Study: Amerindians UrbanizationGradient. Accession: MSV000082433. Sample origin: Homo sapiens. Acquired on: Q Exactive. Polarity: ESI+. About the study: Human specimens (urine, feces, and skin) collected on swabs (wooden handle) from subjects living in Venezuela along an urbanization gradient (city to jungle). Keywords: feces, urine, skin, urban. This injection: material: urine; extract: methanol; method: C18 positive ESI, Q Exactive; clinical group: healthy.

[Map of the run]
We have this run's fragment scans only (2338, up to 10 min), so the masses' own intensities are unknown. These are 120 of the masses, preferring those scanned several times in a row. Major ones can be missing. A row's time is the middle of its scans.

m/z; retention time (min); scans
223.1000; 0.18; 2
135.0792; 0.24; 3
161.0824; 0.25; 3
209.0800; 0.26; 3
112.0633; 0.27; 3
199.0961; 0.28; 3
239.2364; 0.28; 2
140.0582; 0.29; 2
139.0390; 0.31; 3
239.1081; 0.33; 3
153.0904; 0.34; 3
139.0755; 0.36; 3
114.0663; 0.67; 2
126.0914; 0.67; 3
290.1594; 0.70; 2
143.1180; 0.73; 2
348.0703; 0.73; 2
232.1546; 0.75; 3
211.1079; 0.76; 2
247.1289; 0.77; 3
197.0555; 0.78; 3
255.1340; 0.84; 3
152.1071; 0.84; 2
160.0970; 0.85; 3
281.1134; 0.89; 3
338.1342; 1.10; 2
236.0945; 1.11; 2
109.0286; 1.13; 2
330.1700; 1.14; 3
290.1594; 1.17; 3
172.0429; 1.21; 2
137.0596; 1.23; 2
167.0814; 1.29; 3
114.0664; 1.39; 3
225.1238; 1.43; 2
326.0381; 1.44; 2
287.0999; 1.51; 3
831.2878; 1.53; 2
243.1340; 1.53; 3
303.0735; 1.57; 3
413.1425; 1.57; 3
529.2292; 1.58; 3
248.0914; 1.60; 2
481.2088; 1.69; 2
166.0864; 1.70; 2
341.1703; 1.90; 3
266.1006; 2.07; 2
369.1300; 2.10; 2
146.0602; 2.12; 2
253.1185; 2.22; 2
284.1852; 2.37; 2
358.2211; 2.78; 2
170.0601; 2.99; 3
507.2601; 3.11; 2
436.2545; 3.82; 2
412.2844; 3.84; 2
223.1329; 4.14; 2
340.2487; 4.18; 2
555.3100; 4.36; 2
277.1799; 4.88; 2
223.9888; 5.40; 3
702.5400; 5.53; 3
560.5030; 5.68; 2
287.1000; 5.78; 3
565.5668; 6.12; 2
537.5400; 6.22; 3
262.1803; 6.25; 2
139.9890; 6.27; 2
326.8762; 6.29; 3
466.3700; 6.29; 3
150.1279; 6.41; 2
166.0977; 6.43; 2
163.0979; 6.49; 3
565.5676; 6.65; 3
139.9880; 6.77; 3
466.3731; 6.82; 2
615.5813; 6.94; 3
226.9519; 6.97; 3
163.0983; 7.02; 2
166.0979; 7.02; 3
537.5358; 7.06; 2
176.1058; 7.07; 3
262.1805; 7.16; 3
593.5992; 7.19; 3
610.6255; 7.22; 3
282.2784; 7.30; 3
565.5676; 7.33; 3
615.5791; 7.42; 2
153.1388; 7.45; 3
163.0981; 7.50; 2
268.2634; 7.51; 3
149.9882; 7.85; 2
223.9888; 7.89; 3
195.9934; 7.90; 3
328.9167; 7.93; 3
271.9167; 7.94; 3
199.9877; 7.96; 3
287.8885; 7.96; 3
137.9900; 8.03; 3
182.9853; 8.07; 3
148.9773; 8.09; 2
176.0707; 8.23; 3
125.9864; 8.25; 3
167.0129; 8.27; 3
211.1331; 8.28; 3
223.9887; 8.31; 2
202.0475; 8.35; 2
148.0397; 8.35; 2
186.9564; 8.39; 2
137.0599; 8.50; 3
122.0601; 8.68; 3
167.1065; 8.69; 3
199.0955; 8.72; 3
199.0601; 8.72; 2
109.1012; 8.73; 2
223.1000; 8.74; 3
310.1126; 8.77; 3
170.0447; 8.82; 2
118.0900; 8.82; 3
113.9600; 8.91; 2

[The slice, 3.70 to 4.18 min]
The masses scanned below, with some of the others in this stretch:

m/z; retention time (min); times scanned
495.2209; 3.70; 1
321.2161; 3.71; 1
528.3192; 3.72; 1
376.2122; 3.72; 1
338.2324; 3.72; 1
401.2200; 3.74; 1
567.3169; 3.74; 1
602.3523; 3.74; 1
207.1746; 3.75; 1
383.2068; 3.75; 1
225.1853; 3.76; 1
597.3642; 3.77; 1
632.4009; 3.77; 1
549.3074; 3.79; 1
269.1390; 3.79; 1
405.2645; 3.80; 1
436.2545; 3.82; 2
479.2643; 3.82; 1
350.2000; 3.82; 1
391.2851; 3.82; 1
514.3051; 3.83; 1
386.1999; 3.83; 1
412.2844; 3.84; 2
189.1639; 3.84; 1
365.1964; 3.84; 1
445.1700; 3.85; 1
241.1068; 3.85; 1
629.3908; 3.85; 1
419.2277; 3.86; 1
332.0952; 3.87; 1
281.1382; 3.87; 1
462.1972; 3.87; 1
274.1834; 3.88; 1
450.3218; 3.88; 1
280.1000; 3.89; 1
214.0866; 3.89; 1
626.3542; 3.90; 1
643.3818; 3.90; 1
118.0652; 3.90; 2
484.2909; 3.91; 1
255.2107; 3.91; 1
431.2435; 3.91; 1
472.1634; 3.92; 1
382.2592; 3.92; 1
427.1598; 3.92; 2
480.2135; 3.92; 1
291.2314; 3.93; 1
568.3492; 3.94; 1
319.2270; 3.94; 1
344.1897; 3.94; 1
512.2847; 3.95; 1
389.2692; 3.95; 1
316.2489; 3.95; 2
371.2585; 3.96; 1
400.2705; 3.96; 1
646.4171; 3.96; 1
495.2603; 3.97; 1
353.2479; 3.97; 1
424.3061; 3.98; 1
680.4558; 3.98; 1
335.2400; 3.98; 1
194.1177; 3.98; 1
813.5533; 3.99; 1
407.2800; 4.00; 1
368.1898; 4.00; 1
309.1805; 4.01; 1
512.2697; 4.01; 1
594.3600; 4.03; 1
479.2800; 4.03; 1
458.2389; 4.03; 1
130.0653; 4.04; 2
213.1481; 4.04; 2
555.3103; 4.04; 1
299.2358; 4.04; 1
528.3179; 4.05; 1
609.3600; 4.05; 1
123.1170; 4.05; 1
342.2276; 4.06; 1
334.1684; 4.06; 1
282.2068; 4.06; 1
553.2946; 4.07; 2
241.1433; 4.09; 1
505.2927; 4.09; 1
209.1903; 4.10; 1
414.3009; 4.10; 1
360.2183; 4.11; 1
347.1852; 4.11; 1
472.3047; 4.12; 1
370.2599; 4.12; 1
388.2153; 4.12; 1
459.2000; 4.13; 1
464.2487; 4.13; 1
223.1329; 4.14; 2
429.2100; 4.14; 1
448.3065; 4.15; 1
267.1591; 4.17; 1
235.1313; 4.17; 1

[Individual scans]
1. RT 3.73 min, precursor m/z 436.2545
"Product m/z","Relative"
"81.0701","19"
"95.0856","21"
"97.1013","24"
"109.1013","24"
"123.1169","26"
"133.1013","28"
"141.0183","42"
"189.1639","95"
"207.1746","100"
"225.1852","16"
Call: Ion C20H38NO9+, likely [M+NH4]+ of C20H34O9; structure open.
Assigned peaks:
m/z 225.1852 C14H25O2+
m/z 207.1746 C14H23O+
m/z 189.1639 C14H21+
m/z 141.0183 C6H5O4+
m/z 133.1013 C10H13+
m/z 123.1169 C9H15+
m/z 109.1013 C8H13+
m/z 97.1013 C7H13+
m/z 95.0856 C7H11+
m/z 81.0701 C6H9+

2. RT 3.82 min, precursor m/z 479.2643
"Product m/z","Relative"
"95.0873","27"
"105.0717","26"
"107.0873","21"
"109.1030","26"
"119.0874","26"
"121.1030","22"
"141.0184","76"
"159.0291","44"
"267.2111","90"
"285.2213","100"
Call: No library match. Formula: undetermined.

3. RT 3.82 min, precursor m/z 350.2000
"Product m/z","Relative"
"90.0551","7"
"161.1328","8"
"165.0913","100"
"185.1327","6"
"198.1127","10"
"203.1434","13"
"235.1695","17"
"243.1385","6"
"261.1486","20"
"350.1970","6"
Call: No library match. Formula candidates: C16H32NO5S+ 0.16. Low-mass fragments fit 161.1328 C12H17+, 90.0551 C3H8NO2+.

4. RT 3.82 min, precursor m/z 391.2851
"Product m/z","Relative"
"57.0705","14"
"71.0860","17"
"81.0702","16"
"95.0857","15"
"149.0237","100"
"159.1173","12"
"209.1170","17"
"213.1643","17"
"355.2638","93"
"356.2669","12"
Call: Ion formula C24H39O4+; adduct and structure open.
Assigned peaks:
m/z 355.2638 C24H35O2+
m/z 213.1643 C16H21+
m/z 209.1170 C12H17O3+
m/z 159.1173 C12H15+
m/z 149.0237 C8H5O3+
m/z 95.0857 C7H11+
m/z 81.0702 C6H9+
m/z 71.0860 C5H11+
m/z 57.0705 C4H9+

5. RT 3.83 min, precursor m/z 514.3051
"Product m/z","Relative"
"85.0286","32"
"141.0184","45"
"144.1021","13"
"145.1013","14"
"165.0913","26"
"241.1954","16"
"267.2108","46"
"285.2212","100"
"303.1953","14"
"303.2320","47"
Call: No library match. Formula: undetermined. Low-mass fragments fit 145.1013 C11H13+, 85.0286 C4H5O2+.

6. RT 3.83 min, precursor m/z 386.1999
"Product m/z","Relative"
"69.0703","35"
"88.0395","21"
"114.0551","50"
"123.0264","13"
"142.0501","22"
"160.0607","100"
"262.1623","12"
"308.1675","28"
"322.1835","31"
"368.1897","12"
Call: Tentative composition C19H32NO5S+.
Assigned peaks:
m/z 368.1897 C19H30NO4S+
m/z 322.1835 C18H28NO2S+
m/z 308.1675 C17H26NO2S+
m/z 262.1623 C16H24NS+
m/z 160.0607 C6H10NO4+
m/z 142.0501 C6H8NO3+
m/z 123.0264 C7H7S+
m/z 114.0551 C5H8NO2+
m/z 88.0395 C3H6NO2+
m/z 69.0703 C5H9+

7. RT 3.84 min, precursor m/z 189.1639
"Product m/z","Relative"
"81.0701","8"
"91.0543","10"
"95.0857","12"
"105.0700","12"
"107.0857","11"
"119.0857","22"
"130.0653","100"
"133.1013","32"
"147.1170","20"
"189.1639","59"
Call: Ion formula C14H21+; adduct and structure open. Possibly formed in the source.
Assigned peaks:
m/z 189.1639 C14H21+ precursor
m/z 147.1170 C11H15+
m/z 133.1013 C10H13+
m/z 119.0857 C9H11+
m/z 107.0857 C8H11+
m/z 105.0700 C8H9+
m/z 95.0857 C7H11+
m/z 91.0543 C7H7+
m/z 81.0701 C6H9+

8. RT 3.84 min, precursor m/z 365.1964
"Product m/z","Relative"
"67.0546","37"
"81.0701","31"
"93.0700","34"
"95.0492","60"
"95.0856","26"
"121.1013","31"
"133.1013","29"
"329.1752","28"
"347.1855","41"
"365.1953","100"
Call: Ion formula C20H29O6+; adduct and structure open.
Assigned peaks:
m/z 365.1953 C20H29O6+ precursor
m/z 347.1855 C20H27O5+
m/z 329.1752 C20H25O4+
m/z 133.1013 C10H13+
m/z 121.1013 C9H13+
m/z 95.0856 C7H11+
m/z 95.0492 C6H7O+
m/z 93.0700 C7H9+
m/z 81.0701 C6H9+
m/z 67.0546 C5H7+

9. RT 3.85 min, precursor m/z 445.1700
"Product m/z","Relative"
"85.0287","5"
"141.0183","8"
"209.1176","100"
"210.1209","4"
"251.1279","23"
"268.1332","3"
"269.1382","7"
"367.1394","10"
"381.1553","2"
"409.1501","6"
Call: Ion C20H29O11+, likely [M+H]+ of C20H28O11; structure open.
Assigned peaks:
m/z 409.1501 C20H25O9+
m/z 367.1394 C18H23O8+
m/z 269.1382 C14H21O5+
m/z 251.1279 C14H19O4+
m/z 209.1176 C12H17O3+
m/z 141.0183 C6H5O4+
m/z 85.0287 C4H5O2+
Chance of each structure for C20H28O11 [M+H]+:
CCCCCc1oc(CCC(=O)OC2OC(C(=O)O)C(O)C(O)C2O)c(C(=O)O)c1C (in silico) 11%
not listed 89%

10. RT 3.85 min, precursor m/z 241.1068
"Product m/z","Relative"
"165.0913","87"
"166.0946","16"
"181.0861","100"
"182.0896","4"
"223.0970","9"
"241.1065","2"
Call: Ion C12H17O5+, likely [M+H]+ of C12H16O5; structure open.
Assigned peaks:
m/z 241.1065 C12H17O5+ precursor
m/z 223.0970 C12H15O4+
m/z 181.0861 C10H13O3+
m/z 165.0913 C10H13O2+

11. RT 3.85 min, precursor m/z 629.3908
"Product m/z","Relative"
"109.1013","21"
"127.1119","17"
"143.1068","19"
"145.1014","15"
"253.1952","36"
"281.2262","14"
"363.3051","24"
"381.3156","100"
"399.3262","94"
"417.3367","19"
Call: Ion C33H57O11+, likely [M+H]+ of C33H56O11; structure open.
Assigned peaks:
m/z 417.3367 C27H45O3+
m/z 399.3262 C27H43O2+
m/z 281.2262 C21H29+
m/z 253.1952 C19H25+
m/z 145.1014 C11H13+
m/z 143.1068 C8H15O2+
m/z 127.1119 C8H15O+
m/z 109.1013 C8H13+

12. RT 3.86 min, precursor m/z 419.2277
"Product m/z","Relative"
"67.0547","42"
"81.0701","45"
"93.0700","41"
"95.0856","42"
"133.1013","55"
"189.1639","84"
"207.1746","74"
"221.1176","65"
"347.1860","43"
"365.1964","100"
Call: Elutes with scan 1, and together they fit one molecule, C20H34O9, as [M+NH4]+ there and [M+H]+ here. So this ion is probably C20H35O9+.
Assigned peaks:
m/z 365.1964 C20H29O6+
m/z 347.1860 C20H27O5+
m/z 221.1176 C13H17O3+
m/z 207.1746 C14H23O+
m/z 189.1639 C14H21+
m/z 133.1013 C10H13+
m/z 95.0856 C7H11+
m/z 93.0700 C7H9+
m/z 81.0701 C6H9+
m/z 67.0547 C5H7+

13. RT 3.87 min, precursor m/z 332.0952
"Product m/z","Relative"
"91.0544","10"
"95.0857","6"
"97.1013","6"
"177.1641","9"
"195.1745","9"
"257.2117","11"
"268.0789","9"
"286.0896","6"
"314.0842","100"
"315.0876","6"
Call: Tentative composition C17H18NO4S+.
Assigned peaks:
m/z 314.0842 C17H16NO3S+
m/z 286.0896 C16H16NO2S+
m/z 268.0789 C16H14NOS+
m/z 97.1013 C7H13+
m/z 95.0857 C7H11+
m/z 91.0544 C7H7+

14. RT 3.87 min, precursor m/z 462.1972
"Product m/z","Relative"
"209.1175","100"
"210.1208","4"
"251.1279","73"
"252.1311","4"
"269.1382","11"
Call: Comes out with scan 9, and together they fit one molecule, C20H28O11, as [M+H]+ there and [M+NH4]+ here. So this ion is probably C20H32NO11+.
Assigned peaks:
m/z 269.1382 C14H21O5+
m/z 251.1279 C14H19O4+
m/z 209.1175 C12H17O3+

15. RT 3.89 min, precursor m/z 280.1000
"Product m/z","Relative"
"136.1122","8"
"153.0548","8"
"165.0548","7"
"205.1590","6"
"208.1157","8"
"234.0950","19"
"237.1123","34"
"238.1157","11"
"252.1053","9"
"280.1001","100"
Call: Ion formula C14H18NO3S+; adduct and structure open. This scan alone may not settle the call.
Assigned peaks:
m/z 280.1001 C14H18NO3S+ precursor
m/z 252.1053 C13H18NO2S+
m/z 234.0950 C13H16NOS+
m/z 208.1157 C12H18NS+
m/z 165.0548 C9H9O3+
m/z 153.0548 C8H9O3+
m/z 136.1122 C9H14N+

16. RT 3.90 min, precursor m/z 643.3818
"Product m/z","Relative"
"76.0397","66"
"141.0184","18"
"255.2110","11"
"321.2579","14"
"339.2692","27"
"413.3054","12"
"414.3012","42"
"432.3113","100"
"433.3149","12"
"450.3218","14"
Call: Tentatively Glycochenodeoxycholic acid 3-glucuronide, CC(CCC(=O)NCC(=O)O)C1CCC2C3C(O)CC4CC(OC5OC(C(=O)O)C(O)C(O)C5O)CCC4(C)C3CCC12C or a related isomer (C32H51NO11, [M+NH4]+).
Assigned peaks:
m/z 450.3218 C26H44NO5+
m/z 432.3113 C26H42NO4+
m/z 414.3012 C26H40NO3+
m/z 413.3054 C27H41O3+
m/z 339.2692 C24H35O+
m/z 321.2579 C24H33+
m/z 255.2110 C19H27+
m/z 141.0184 C6H5O4+
m/z 76.0397 C2H6NO2+
Chance of each structure for C32H51NO11 [M+NH4]+:
Glycochenodeoxycholic acid 3-glucuronide, CC(CCC(=O)NCC(=O)O)C1CCC2C3C(O)CC4CC(OC5OC(C(=O)O)C(O)C(O)C5O)CCC4(C)C3CCC12C 33%
not listed 67%

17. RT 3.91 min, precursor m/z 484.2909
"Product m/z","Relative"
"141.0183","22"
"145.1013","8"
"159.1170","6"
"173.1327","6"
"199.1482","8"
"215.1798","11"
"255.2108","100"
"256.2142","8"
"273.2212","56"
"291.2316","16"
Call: [M+NH4]+ of C25H38O8; probably Androsterone glucuronide, CC12CCC3C(CCC4CC(OC5OC(C(=O)O)C(O)C(O)C5O)CCC43C)C1CCC2=O or a near isomer. Class: Steroids and steroid derivatives.
Assigned peaks:
m/z 291.2316 C19H31O2+
m/z 273.2212 C19H29O+
m/z 255.2108 C19H27+
m/z 215.1798 C16H23+
m/z 199.1482 C15H19+
m/z 173.1327 C13H17+
m/z 159.1170 C12H15+
m/z 145.1013 C11H13+
m/z 141.0183 C6H5O4+

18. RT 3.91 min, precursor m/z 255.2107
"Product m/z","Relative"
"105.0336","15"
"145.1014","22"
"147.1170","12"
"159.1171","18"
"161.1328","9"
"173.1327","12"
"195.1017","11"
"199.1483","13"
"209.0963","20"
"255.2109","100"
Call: Tentative composition C19H27+.
Assigned peaks:
m/z 255.2109 C19H27+ precursor
m/z 199.1483 C15H19+
m/z 173.1327 C13H17+
m/z 161.1328 C12H17+
m/z 159.1171 C12H15+
m/z 147.1170 C11H15+
m/z 145.1014 C11H13+
Chance of each structure for C19H30O2 [M+H-2H2O]+:
CC12C=CCC1C1C(O)CC3CC(O)CCC3(C)C1CC2 8%
CC12CCC3C(CCC4CC(O)CCC43C)C1C=CC2O (in silico) 3%
not listed 89%

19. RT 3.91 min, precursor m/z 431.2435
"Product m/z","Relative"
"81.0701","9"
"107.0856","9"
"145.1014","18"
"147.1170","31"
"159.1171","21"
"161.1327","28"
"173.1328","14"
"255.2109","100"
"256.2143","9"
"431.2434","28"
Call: Comes out with scan 17, and the two masses fit one molecule, C25H38O8, as [M+NH4]+ there and [M+H-2H2O]+ here. [M+H-2H2O]+ of C25H38O8; probably Androsterone glucuronide, CC12CCC3C(CCC4CC(OC5OC(C(=O)O)C(O)C(O)C5O)CCC43C)C1CCC2=O or a near isomer.
Assigned peaks:
m/z 431.2434 C25H35O6+ precursor
m/z 255.2109 C19H27+
m/z 173.1328 C13H17+
m/z 161.1327 C12H17+
m/z 159.1171 C12H15+
m/z 147.1170 C11H15+
m/z 145.1014 C11H13+
m/z 107.0856 C8H11+
m/z 81.0701 C6H9+

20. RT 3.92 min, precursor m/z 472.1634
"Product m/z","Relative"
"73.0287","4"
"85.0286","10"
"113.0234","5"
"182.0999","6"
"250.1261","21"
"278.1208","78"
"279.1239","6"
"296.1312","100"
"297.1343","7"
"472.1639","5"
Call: Tentative composition C21H30NO9S+.
Assigned peaks:
m/z 472.1639 C21H30NO9S+ precursor
m/z 296.1312 C15H22NO3S+
m/z 278.1208 C15H20NO2S+
m/z 250.1261 C14H20NOS+
m/z 182.0999 C10H16NS+
m/z 113.0234 C5H5O3+
m/z 85.0286 C4H5O2+
m/z 73.0287 C3H5O2+

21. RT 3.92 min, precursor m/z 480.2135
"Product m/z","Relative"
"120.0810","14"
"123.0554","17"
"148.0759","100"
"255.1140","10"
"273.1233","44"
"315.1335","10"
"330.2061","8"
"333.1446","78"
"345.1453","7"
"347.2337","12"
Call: Tentative composition C26H30N3O6+.
Assigned peaks:
m/z 345.1453 C18H21N2O5+
m/z 333.1446 C17H21N2O5+
m/z 315.1335 C17H19N2O4+
m/z 273.1233 C15H17N2O3+
m/z 255.1140 C15H15N2O2+
m/z 148.0759 C9H10NO+
m/z 123.0554 C6H7N2O+
m/z 120.0810 C8H10N+

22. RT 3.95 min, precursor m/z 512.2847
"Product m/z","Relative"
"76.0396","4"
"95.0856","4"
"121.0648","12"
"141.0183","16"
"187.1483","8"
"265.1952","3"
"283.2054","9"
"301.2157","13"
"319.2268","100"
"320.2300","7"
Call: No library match. Formula candidates: C26H42NO9+ 0.41.

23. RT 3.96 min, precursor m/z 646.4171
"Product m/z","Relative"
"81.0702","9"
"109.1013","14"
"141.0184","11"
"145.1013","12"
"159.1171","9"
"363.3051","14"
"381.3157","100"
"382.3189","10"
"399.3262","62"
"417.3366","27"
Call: Ion C33H60NO11+, likely [M+NH4]+ of C33H56O11; structure open.

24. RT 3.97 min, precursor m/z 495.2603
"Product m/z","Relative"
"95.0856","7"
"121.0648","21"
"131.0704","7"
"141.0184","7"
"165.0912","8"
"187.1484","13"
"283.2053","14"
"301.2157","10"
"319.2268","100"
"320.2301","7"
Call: Tentative composition C26H39O9+. This ion alone may not settle the call.
Assigned peaks:
m/z 319.2268 C20H31O3+
m/z 301.2157 C20H29O2+
m/z 283.2053 C20H27O+
m/z 187.1484 C14H19+
m/z 165.0912 C10H13O2+
m/z 141.0184 C6H5O4+
m/z 131.0704 C6H11O3+
m/z 121.0648 C8H9O+
m/z 95.0856 C7H11+

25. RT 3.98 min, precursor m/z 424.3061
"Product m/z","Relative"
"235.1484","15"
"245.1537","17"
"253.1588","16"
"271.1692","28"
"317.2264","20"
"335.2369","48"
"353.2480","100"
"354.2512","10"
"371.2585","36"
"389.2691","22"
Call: [M+NH4]+ of C24H38O5; best candidate, uncertain: 7-Ketodeoxycholic acid, CC(CCC(=O)O)C1CCC2C3C(=O)CC4CC(O)CCC4(C)C3CC(O)C12C. Class: Steroids and steroid derivatives.
Assigned peaks:
m/z 389.2691 C24H37O4+
m/z 371.2585 C24H35O3+
m/z 353.2480 C24H33O2+
m/z 335.2369 C24H31O+
Chance of each structure for C24H38O5 [M+NH4]+:
7-Ketodeoxycholic acid, CC(CCC(=O)O)C1CCC2C3C(=O)CC4CC(O)CCC4(C)C3CC(O)C12C 67%
not listed 33%

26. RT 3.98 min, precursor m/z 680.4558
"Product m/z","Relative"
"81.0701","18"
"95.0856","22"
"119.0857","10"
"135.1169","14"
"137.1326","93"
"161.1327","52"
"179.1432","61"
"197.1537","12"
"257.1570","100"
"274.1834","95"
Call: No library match. Formula: undetermined. Low-mass fragments fit 161.1327 C12H17+, 137.1326 C10H17+, 135.1169 C10H15+, 119.0857 C9H11+, 95.0856 C7H11+, 81.0701 C6H9+.

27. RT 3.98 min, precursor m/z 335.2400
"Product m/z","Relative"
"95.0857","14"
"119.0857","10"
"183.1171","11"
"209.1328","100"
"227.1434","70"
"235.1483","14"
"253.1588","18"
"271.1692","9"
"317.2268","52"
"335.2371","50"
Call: Tentative composition C24H31O+.
Assigned peaks:
m/z 335.2371 C24H31O+ precursor
m/z 317.2268 C24H29+
m/z 253.1588 C18H21O+
m/z 235.1483 C18H19+
m/z 227.1434 C16H19O+
m/z 209.1328 C16H17+
m/z 183.1171 C14H15+
m/z 119.0857 C9H11+
m/z 95.0857 C7H11+

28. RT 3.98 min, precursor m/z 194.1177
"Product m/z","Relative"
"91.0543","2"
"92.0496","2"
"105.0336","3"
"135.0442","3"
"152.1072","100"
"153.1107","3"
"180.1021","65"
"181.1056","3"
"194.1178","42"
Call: [M+H]+ of C11H15NO2; best candidate, uncertain: fusaric acid methyl ester, CCCCc1ccc(C(=O)OC)nc1. Class: Pyridines and derivatives.
Assigned peaks:
m/z 194.1178 C11H16NO2+ precursor
m/z 180.1021 C10H14NO2+
m/z 152.1072 C9H14NO+
Chance of each structure for C11H15NO2 [M+H]+:
fusaric acid methyl ester, CCCCc1ccc(C(=O)OC)nc1 54%
not listed 46%

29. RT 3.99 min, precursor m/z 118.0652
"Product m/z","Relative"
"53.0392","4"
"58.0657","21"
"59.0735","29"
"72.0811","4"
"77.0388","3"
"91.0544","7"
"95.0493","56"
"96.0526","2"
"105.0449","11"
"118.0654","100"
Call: Ion formula C8H8N+; adduct and structure open.

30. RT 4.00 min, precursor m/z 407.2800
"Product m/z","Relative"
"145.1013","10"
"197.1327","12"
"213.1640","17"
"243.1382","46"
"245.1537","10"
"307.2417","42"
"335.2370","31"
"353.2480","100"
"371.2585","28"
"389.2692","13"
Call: Appears at about the same time as scan 25, and together they fit one molecule, C24H38O5, as [M+NH4]+ there and [M+H]+ here. From this scan alone: Level 2: 3-alpha-7-beta-12-keto | C24H38O5 | [M+H]+ | CC(CCC(=O)O)C1CCC2C3C(O)CC4CC(O)CCC4(C)C3CC(=O)C12C.
Assigned peaks:
m/z 389.2692 C24H37O4+
m/z 371.2585 C24H35O3+
m/z 353.2480 C24H33O2+
m/z 335.2370 C24H31O+
m/z 307.2417 C23H31+
m/z 245.1537 C16H21O2+
m/z 213.1640 C16H21+
m/z 197.1327 C15H17+
m/z 145.1013 C11H13+

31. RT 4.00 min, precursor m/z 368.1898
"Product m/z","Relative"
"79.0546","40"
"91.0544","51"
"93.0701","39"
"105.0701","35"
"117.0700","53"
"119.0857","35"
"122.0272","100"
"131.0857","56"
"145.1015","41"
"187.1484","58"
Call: Ion C19H30NO4S+, likely [M+H]+ of C19H29NO4S; structure open.
Assigned peaks:
m/z 187.1484 C14H19+
m/z 145.1015 C11H13+
m/z 131.0857 C10H11+
m/z 122.0272 C3H8NO2S+
m/z 119.0857 C9H11+
m/z 117.0700 C9H9+
m/z 105.0701 C8H9+
m/z 93.0701 C7H9+
m/z 91.0544 C7H7+
m/z 79.0546 C6H7+

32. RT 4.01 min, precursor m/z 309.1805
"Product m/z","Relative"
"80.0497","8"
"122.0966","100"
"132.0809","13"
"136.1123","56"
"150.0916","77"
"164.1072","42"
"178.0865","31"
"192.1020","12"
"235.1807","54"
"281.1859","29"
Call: Ion C16H25N2O4+, likely [M+H]+ of C16H24N2O4; structure open.
Assigned peaks:
m/z 281.1859 C15H25N2O3+
m/z 235.1807 C14H23N2O+
m/z 192.1020 C11H14NO2+
m/z 178.0865 C10H12NO2+
m/z 164.1072 C10H14NO+
m/z 150.0916 C9H12NO+
m/z 136.1123 C9H14N+
m/z 132.0809 C9H10N+
m/z 122.0966 C8H12N+
m/z 80.0497 C5H6N+

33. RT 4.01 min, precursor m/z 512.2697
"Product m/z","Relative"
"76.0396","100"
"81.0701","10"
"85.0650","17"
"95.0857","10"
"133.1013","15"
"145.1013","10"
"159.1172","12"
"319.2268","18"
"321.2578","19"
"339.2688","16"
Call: Ion C26H42NO7S+, likely [M+H]+ of C26H41NO7S; structure open.
Assigned peaks:
m/z 339.2688 C24H35O+
m/z 321.2578 C24H33+
m/z 319.2268 C20H31O3+
m/z 159.1172 C12H15+
m/z 145.1013 C11H13+
m/z 133.1013 C10H13+
m/z 95.0857 C7H11+
m/z 85.0650 C5H9O+
m/z 81.0701 C6H9+
m/z 76.0396 C2H6NO2+
Chance of each structure:
CC(CCC(=O)NCC(=O)O)C1CCC2C3CC=C4CC(OS(=O)(=O)O)CCC4(C)C3CCC12C as [M+H]+ 27%
CC(CCC(=O)NCC(=O)O)C1CCC2C3C(O)CC4CC(OS(=O)(=O)O)CCC4(C)C3CCC12C as [M+H-H2O]+ 5%
not listed 68%

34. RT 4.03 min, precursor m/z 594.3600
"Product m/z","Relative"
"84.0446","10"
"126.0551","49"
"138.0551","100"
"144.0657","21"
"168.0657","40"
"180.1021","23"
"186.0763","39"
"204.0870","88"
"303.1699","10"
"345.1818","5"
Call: Tentatively CC(=O)NC1C(OC2C=C3CC(O)CCC3(C)C3CCC4(C)C(C(C)CCC(=O)O)CCC4C23)OC(CO)C(O)C1O or a related isomer (C32H51NO9, [M+H]+).
Assigned peaks:
m/z 204.0870 C8H14NO5+
m/z 186.0763 C8H12NO4+
m/z 180.1021 C10H14NO2+
m/z 168.0657 C8H10NO3+
m/z 144.0657 C6H10NO3+
m/z 138.0551 C7H8NO2+
m/z 126.0551 C6H8NO2+
m/z 84.0446 C4H6NO+
Chance of each structure:
CC(=O)NC1C(OC2C=C3CC(O)CCC3(C)C3CCC4(C)C(C(C)CCC(=O)O)CCC4C23)OC(CO)C(O)C1O as [M+H]+ 34%
CC(=O)NC1C(OC2CCC3(C)C(C2)C(O)C(O)C2C4CCC(C(C)CCC(=O)O)C4(C)CCC23)OC(CO)C(O)C1O as [M+H-H2O]+ 8%
not listed 58%

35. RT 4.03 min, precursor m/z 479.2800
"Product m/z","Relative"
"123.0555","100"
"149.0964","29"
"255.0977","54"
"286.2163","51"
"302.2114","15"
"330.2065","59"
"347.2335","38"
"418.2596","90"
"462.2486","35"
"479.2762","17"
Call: Ion formula C25H39N2O7+; adduct and structure open.
Assigned peaks:
m/z 479.2762 C25H39N2O7+ precursor
m/z 462.2486 C25H36NO7+
m/z 418.2596 C24H36NO5+
m/z 347.2335 C20H31N2O3+
m/z 330.2065 C20H28NO3+
m/z 302.2114 C19H28NO2+
m/z 286.2163 C19H28NO+
m/z 255.0977 C11H15N2O5+
m/z 149.0964 C10H13O+
m/z 123.0555 C6H7N2O+

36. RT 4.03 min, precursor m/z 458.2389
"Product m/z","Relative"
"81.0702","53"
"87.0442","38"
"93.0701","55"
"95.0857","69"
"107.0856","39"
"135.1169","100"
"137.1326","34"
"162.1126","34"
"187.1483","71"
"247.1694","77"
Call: Tentative composition C22H36NO9+.
Assigned peaks:
m/z 247.1694 C16H23O2+
m/z 187.1483 C14H19+
m/z 162.1126 C7H16NO3+
m/z 137.1326 C10H17+
m/z 135.1169 C10H15+
m/z 107.0856 C8H11+
m/z 95.0857 C7H11+
m/z 93.0701 C7H9+
m/z 87.0442 C4H7O2+
m/z 81.0702 C6H9+

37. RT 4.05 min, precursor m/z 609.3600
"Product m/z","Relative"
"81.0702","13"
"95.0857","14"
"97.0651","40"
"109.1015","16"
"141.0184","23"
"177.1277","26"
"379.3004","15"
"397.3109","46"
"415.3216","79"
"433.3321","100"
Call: Ion C33H53O10+, likely [M+H]+ of C33H52O10; structure open.
Assigned peaks:
m/z 433.3321 C27H45O4+
m/z 415.3216 C27H43O3+
m/z 397.3109 C27H41O2+
m/z 379.3004 C27H39O+
m/z 177.1277 C12H17O+
m/z 141.0184 C6H5O4+
m/z 109.1015 C8H13+
m/z 97.0651 C6H9O+
m/z 95.0857 C7H11+
m/z 81.0702 C6H9+

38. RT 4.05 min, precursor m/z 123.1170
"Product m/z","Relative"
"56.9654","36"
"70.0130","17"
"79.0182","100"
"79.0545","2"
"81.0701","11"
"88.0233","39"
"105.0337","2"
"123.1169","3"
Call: Tentative composition C9H15+. Much of the strong signal is not assigned to this ion.

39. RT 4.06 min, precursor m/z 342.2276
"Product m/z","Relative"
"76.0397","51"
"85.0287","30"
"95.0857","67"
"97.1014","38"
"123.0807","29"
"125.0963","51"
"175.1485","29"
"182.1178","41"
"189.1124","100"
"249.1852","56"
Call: Tentatively the lipid FA 16:2;O2 amide of glycine (C18H31NO5, [M+H]+).
Assigned peaks:
m/z 249.1852 C16H25O2+
m/z 189.1124 C9H17O4+
m/z 182.1178 C10H16NO2+
m/z 175.1485 C13H19+
m/z 125.0963 C8H13O+
m/z 123.0807 C8H11O+
m/z 97.1014 C7H13+
m/z 95.0857 C7H11+
m/z 85.0287 C4H5O2+
m/z 76.0397 C2H6NO2+

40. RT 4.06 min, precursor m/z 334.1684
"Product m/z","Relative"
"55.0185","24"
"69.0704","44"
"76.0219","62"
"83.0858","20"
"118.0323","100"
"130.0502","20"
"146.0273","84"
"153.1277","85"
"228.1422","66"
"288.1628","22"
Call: Ion C15H28NO5S+, likely [M+H]+ of C15H27NO5S; structure open. Class: Carboxylic acids and derivatives.
Assigned peaks:
m/z 288.1628 C14H26NO3S+
m/z 228.1422 C12H22NOS+
m/z 153.1277 C10H17O+
m/z 146.0273 C5H8NO2S+
m/z 130.0502 C5H8NO3+
m/z 118.0323 C4H8NOS+
m/z 83.0858 C6H11+
m/z 76.0219 C2H6NS+
m/z 69.0704 C5H9+
m/z 55.0185 C3H3O+
Chance of each structure for C15H27NO5S [M+H]+:
CCCCCCCC(CC(=O)O)SCC(NC(C)=O)C(=O)O (in silico) 11%
CCCCCCCC(O)CC(=O)SCC(NC(C)=O)C(=O)O (in silico) 4%
not listed 85%

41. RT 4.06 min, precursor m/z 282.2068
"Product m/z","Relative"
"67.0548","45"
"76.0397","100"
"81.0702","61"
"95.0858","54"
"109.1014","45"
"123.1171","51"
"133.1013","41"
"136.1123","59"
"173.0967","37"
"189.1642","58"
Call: Tentative composition C16H28NO3+.
Assigned peaks:
m/z 189.1642 C14H21+
m/z 136.1123 C9H14N+
m/z 133.1013 C10H13+
m/z 123.1171 C9H15+
m/z 109.1014 C8H13+
m/z 95.0858 C7H11+
m/z 81.0702 C6H9+
m/z 76.0397 C2H6NO2+
m/z 67.0548 C5H7+

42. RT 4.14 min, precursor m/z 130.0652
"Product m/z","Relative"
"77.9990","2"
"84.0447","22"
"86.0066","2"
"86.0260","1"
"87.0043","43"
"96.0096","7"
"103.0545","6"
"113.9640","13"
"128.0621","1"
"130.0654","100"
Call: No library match. Formula: undetermined. Mass differences fit HCN to 103.0545. Low-mass fragments fit 103.0545 C8H7+.

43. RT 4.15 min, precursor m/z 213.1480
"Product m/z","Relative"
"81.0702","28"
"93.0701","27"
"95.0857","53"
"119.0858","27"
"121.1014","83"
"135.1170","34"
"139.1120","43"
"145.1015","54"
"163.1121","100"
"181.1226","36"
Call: Ion C12H21O3+, likely [M+H]+ of C12H20O3; structure open.
Assigned peaks:
m/z 181.1226 C11H17O2+
m/z 163.1121 C11H15O+
m/z 145.1015 C11H13+
m/z 139.1120 C9H15O+
m/z 135.1170 C10H15+
m/z 121.1014 C9H13+
m/z 119.0858 C9H11+
m/z 95.0857 C7H11+
m/z 93.0701 C7H9+
m/z 81.0702 C6H9+

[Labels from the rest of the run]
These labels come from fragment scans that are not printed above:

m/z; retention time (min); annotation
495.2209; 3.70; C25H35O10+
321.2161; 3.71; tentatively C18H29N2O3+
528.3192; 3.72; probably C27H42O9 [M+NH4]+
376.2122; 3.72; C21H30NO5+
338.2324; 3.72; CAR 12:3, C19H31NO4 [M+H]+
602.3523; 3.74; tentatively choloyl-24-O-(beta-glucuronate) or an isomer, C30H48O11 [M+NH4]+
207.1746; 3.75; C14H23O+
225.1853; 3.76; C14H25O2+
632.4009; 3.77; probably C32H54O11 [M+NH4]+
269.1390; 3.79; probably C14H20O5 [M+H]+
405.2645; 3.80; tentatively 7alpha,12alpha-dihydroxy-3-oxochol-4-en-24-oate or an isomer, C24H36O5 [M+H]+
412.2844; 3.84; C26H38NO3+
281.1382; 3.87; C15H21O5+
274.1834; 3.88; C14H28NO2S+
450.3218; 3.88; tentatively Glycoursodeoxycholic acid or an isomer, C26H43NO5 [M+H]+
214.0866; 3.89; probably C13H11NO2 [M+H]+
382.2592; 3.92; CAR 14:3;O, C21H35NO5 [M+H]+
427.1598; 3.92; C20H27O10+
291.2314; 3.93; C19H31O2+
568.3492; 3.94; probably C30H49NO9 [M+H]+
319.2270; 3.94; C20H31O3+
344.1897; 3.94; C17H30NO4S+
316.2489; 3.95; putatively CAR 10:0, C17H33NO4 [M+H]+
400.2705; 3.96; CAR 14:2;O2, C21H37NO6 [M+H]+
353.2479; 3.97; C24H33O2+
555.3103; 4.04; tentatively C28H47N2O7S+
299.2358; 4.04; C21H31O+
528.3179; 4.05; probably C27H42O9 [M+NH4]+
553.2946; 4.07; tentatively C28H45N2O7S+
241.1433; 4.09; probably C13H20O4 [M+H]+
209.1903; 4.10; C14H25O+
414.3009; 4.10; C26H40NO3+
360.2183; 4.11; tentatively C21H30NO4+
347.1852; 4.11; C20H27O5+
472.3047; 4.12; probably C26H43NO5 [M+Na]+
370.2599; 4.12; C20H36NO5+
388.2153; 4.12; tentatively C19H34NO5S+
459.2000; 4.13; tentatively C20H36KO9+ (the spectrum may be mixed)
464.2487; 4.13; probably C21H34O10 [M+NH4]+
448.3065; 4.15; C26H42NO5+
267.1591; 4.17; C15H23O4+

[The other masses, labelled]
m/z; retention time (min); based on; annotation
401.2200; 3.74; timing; probably [M+H-H2O]+ of the molecule that gives 436.2545 (C20H34O9)
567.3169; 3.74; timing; probably [M+H-H2O]+ of the molecule that gives 602.3523 (tentatively choloyl-24-O-(beta-glucuronate) or an isomer)
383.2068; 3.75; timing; probably [M+H-2H2O]+ of the molecule that gives 436.2545 (C20H34O9)
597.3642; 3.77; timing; probably [M+H-H2O]+ of the molecule that gives 632.4009 (C32H54O11)
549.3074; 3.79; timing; probably [M+H-2H2O]+ of the molecule that gives 602.3523 (tentatively choloyl-24-O-(beta-glucuronate) or an isomer)
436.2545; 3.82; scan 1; probably C20H34O9 [M+NH4]+
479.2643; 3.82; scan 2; unknown
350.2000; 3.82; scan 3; unknown
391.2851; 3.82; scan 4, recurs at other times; C24H39O4+ (perhaps background, or a peak's tail)
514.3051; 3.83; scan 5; unknown
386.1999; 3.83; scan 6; tentatively C19H32NO5S+
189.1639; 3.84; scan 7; C14H21+
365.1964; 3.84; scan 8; C20H29O6+
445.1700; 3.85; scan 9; probably C20H28O11 [M+H]+
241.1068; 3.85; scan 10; probably C12H16O5 [M+H]+
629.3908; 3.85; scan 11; probably C33H56O11 [M+H]+
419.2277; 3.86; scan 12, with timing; probably [M+H]+ of the molecule that gives 436.2545 (C20H34O9)
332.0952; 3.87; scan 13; tentatively C17H18NO4S+
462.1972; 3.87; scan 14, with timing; probably [M+NH4]+ of the molecule that gives 445.1700 (C20H28O11)
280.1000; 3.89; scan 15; probably C14H18NO3S+
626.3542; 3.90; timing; probably [M+H]+ of the molecule that gives 643.3818 (tentatively Glycochenodeoxycholic acid 3-glucuronide or an isomer)
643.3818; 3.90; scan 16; tentatively Glycochenodeoxycholic acid 3-glucuronide or an isomer, C32H51NO11 [M+NH4]+
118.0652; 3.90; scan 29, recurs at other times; probably C8H8N+ (perhaps background, or a peak's tail)
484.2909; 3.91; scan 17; likely Androsterone glucuronide or an isomer, C25H38O8 [M+NH4]+
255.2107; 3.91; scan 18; tentatively C19H27+
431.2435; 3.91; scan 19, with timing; probably [M+H-2H2O]+ of the molecule that gives 484.2909 (likely Androsterone glucuronide or an isomer)
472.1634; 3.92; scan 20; tentatively C21H30NO9S+
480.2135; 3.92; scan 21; tentatively C26H30N3O6+
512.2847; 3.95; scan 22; unknown
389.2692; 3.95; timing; probably [M+H-H2O]+ of the molecule that gives 407.2800 (putatively 3-alpha-7-beta-12-keto)
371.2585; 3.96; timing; probably [M+H-2H2O]+ of the molecule that gives 407.2800 (putatively 3-alpha-7-beta-12-keto)
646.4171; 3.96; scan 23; probably C33H56O11 [M+NH4]+
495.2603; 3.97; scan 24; tentatively C26H39O9+
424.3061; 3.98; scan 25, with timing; tentatively 7-Ketodeoxycholic acid, C24H38O5 [M+NH4]+, though it may just be [M+NH4]+ of the molecule that gives 407.2800 (putatively 3-alpha-7-beta-12-keto)
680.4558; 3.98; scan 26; unknown
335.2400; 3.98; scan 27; tentatively C24H31O+
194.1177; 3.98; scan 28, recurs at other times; tentatively fusaric acid methyl ester, C11H15NO2 [M+H]+ (perhaps background, or a peak's tail)
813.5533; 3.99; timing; probably [2M+H]+ of the molecule that gives 407.2800 (putatively 3-alpha-7-beta-12-keto)
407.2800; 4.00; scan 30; putatively 3-alpha-7-beta-12-keto, C24H38O5 [M+H]+
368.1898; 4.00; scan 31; probably C19H29NO4S [M+H]+
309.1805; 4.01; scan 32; probably C16H24N2O4 [M+H]+
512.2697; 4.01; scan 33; probably C26H41NO7S [M+H]+
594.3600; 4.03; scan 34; tentatively CC(=O)NC1C(OC2C=C3CC(O)CCC3(C)C3CCC4(C)C(C(C)CCC(=O)O)CCC4C23)OC(CO)C(O)C1O or an isomer, C32H51NO9 [M+H]+
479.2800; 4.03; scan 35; C25H39N2O7+
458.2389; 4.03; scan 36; tentatively C22H36NO9+
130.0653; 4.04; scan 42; unknown
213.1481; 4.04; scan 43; probably C12H20O3 [M+H]+
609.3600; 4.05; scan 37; probably C33H52O10 [M+H]+
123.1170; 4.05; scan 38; tentatively C9H15+ (the spectrum may be mixed)
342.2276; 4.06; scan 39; tentatively FA 16:2;O2 amide of glycine, C18H31NO5 [M+H]+
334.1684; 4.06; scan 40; probably C15H27NO5S [M+H]+
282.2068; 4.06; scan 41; tentatively C16H28NO3+
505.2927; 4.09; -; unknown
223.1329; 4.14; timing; probably [M+H-H2O]+ of the molecule that gives 241.1433 (C13H20O4)
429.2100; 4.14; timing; probably [M+H-H2O]+ of the molecule that gives 464.2487 (C21H34O10)
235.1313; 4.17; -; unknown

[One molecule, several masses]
- At 3.74 min, 3 masses probably come from one molecule, tentatively choloyl-24-O-(beta-glucuronate) or an isomer (C30H48O11): 602.3523 [M+NH4]+, 567.3169 [M+H-H2O]+ and 549.3074 [M+H-2H2O]+.
- At 3.77 min, 2 masses probably come from one molecule, C32H54O11: 632.4009 [M+NH4]+ and 597.3642 [M+H-H2O]+.
- At 3.82 min, 4 masses probably come from one molecule, C20H34O9: 436.2545 [M+NH4]+, 419.2277 [M+H]+, 401.2200 [M+H-H2O]+ and 383.2068 [M+H-2H2O]+.
- At 3.85 min, 2 masses probably come from one molecule, C20H28O11: 445.1700 [M+H]+ and 462.1972 [M+NH4]+.
- At 3.90 min, 2 masses probably come from one molecule, tentatively Glycochenodeoxycholic acid 3-glucuronide or an isomer (C32H51NO11): 643.3818 [M+NH4]+ and 626.3542 [M+H]+.
- At 3.91 min, 2 masses probably come from one molecule, likely Androsterone glucuronide or an isomer (C25H38O8): 484.2909 [M+NH4]+ and 431.2435 [M+H-2H2O]+.
- At 4.00 min, 4 masses probably come from one molecule, putatively 3-alpha-7-beta-12-keto (C24H38O5): 407.2800 [M+H]+, 389.2692 [M+H-H2O]+, 371.2585 [M+H-2H2O]+ and 813.5533 [2M+H]+.
- At 4.09 min, 2 masses probably come from one molecule, C13H20O4: 241.1433 [M+H]+ and 223.1329 [M+H-H2O]+.
- At 4.13 min, 2 masses probably come from one molecule, C21H34O10: 464.2487 [M+NH4]+ and 429.2100 [M+H-H2O]+.